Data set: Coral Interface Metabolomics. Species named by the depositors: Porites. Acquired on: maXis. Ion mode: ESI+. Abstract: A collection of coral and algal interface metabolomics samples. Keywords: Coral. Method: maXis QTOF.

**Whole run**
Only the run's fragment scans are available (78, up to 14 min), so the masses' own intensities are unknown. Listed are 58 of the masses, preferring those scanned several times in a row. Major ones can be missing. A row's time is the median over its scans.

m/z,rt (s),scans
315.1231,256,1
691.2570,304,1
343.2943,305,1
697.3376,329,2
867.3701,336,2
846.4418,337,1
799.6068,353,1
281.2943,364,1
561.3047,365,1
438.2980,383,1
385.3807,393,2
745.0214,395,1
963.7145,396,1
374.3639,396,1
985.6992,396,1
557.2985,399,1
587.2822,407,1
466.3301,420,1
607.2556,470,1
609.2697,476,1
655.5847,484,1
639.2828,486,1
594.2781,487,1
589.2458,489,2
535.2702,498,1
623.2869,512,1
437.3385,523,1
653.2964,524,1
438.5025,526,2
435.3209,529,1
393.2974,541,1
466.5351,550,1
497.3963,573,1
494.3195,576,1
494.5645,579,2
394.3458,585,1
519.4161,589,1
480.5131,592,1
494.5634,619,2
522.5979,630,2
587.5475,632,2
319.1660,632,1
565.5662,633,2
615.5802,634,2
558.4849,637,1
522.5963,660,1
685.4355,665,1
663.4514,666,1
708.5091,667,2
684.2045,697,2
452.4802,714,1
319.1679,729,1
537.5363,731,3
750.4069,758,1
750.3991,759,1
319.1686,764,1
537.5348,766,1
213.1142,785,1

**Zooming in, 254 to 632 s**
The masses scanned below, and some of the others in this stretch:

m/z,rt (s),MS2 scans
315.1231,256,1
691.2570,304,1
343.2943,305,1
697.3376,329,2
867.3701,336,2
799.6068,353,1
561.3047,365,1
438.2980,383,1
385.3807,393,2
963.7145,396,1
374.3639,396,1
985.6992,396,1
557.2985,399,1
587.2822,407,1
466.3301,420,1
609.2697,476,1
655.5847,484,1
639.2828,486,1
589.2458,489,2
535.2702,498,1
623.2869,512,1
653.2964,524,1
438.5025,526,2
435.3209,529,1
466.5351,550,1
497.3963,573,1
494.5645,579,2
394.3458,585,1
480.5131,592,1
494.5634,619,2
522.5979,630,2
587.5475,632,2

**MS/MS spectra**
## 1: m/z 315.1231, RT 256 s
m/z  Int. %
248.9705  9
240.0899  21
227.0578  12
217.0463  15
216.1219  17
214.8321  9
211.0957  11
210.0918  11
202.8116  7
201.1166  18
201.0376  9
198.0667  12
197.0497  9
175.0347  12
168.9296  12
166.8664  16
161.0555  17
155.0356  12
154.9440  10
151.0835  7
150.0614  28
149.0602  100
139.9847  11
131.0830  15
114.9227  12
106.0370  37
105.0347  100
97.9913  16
Ion formula probably C18H19O5+. Much of the strong signal is not assigned to this ion.

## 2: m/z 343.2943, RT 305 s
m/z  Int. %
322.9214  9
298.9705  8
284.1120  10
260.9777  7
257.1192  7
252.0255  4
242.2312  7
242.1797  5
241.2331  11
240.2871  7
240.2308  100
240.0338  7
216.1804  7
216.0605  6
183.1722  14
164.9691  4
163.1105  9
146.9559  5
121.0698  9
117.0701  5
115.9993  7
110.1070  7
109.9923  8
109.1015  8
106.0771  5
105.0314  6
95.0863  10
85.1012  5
Composition C19H39N2O3+; not identified further.

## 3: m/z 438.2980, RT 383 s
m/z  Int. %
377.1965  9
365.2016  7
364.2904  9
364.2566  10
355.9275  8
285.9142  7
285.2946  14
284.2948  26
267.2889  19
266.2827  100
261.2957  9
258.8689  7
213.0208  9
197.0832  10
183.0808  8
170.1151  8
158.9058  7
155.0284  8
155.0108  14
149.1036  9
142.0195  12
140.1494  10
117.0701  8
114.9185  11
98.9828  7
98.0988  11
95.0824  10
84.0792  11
Composition C21H45NO6P+; not identified further.

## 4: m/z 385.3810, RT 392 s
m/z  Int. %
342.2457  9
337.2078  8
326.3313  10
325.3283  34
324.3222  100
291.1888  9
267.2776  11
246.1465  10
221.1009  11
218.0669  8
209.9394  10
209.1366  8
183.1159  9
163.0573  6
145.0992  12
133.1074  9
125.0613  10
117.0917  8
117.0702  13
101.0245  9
Fragments with one fitting formula: 117.0917 C6H13O2+, 117.0702 C9H9+. No confident formula. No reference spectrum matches.

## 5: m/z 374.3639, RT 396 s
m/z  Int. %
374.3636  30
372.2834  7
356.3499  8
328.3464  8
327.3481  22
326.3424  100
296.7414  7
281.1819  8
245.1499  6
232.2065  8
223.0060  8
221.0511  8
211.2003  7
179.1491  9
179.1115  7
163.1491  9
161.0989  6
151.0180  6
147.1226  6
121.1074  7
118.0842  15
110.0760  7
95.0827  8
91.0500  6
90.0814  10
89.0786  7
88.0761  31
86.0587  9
Fragments with one fitting formula: 88.0761 C4H10NO+. Tentative formulas, best first: C22H48NO3+, score 0.50. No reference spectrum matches.

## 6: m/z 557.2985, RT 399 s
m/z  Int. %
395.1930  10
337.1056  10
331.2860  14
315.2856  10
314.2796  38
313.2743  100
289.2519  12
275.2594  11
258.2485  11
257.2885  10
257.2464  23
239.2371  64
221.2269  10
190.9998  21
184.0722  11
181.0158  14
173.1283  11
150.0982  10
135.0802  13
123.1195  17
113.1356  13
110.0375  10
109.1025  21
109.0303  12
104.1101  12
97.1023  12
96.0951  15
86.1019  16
Tentatively the lipid SQMG 16:0 (C25H48O11S, [M+H]+).
Assigned peaks: 135.0802 C9H11O+ | 181.0158 C5H9O5S+ | 221.2269 C16H29+ | 239.2371 C16H31O+ | 257.2464 C16H33O2+ | 275.2594 C16H35O3+ | 289.2519 C20H33O+ | 313.2743 C19H37O3+ | 331.2860 C19H39O4+ | 395.1930 C17H31O10+

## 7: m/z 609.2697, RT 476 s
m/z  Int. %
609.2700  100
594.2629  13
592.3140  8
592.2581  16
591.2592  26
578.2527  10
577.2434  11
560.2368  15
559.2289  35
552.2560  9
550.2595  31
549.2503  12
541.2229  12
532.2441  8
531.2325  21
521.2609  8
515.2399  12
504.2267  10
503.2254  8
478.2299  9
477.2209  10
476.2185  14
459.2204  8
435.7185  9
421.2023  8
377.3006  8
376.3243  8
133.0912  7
Composition C35H37N4O6+; not identified further.

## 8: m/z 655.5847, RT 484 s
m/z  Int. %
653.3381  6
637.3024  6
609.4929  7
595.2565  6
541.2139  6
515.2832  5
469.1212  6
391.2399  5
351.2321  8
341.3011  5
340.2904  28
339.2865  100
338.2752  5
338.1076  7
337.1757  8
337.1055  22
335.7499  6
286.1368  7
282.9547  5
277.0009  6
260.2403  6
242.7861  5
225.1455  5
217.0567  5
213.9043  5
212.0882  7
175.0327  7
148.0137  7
Ion formula probably C38H80NaO6+. A better scan would help confirm this.
Assigned peaks: 339.2865 C19H40NaO3+

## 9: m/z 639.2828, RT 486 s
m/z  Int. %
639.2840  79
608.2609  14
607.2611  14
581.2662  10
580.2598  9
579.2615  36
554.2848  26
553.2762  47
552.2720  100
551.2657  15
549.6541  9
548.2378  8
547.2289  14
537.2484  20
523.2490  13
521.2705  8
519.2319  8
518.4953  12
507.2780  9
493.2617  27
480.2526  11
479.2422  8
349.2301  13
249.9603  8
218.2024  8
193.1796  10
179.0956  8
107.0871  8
Ion formula probably C36H39N4O7+. A better scan would help confirm this.

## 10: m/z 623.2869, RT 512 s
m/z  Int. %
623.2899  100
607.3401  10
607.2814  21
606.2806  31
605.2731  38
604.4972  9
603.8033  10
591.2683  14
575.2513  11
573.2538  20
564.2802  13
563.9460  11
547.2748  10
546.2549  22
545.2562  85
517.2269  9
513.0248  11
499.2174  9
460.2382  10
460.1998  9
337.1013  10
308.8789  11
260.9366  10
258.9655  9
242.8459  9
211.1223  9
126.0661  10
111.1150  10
Ion formula probably C36H39N4O6+.

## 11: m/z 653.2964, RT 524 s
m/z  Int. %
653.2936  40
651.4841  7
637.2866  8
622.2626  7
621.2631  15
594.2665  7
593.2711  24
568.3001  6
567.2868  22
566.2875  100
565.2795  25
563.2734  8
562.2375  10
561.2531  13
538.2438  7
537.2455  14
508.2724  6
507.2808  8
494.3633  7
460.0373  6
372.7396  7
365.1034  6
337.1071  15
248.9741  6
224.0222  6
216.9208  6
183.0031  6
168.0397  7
Composition C37H41N4O7+; not identified further. A better scan would help confirm this.

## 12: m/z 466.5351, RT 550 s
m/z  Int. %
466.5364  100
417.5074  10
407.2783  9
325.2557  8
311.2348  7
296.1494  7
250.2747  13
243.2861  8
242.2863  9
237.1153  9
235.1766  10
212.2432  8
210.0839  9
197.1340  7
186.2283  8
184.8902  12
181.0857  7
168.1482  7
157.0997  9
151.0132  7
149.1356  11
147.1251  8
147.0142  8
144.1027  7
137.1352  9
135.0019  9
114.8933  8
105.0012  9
Ion formula probably C32H68N+. A better scan would help confirm this.

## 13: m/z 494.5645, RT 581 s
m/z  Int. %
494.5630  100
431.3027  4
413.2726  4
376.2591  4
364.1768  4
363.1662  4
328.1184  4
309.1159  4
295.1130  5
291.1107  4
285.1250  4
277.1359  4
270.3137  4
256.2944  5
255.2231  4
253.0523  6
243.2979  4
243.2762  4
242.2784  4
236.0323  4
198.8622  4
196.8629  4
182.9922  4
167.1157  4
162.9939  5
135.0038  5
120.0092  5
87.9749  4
Ion formula probably C34H72N+. A better scan would help confirm this.

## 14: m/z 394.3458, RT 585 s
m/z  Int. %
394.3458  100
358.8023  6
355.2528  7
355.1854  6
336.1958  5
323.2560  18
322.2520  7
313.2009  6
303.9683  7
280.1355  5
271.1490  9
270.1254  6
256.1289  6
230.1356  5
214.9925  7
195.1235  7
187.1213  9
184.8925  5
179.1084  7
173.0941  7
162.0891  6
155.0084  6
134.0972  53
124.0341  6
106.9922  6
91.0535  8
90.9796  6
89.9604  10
Ion formula probably C28H44N+. A better scan would help confirm this.

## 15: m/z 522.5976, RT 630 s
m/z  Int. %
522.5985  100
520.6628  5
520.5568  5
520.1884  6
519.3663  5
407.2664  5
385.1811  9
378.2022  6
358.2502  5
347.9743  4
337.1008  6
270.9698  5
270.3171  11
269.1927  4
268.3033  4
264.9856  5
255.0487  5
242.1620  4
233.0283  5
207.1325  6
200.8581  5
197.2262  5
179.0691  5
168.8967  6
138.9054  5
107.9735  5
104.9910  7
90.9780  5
Ion formula probably C36H76N+. A better scan would help confirm this.

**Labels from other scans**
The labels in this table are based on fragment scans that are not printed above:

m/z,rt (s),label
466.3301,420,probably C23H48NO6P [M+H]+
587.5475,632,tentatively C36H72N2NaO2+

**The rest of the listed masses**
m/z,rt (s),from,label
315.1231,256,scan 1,tentatively C18H19O5+ (the spectrum may be mixed)
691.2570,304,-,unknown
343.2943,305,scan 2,probably C19H39N2O3+
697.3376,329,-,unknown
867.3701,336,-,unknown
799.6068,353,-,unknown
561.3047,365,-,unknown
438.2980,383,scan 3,probably C21H45NO6P+
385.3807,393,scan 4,unknown
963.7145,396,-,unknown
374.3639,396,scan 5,unknown
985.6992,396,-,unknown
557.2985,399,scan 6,"tentatively SQMG 16:0, C25H48O11S [M+H]+"
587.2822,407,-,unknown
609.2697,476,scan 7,probably C35H37N4O6+
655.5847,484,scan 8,tentatively C38H80NaO6+
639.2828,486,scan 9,tentatively C36H39N4O7+
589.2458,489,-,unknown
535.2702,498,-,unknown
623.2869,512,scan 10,tentatively C36H39N4O6+
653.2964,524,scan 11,probably C37H41N4O7+
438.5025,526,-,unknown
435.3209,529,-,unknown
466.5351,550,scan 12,tentatively C32H68N+
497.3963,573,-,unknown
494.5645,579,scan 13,tentatively C34H72N+
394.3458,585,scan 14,tentatively C28H44N+
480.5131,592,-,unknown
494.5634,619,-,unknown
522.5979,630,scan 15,tentatively C36H76N+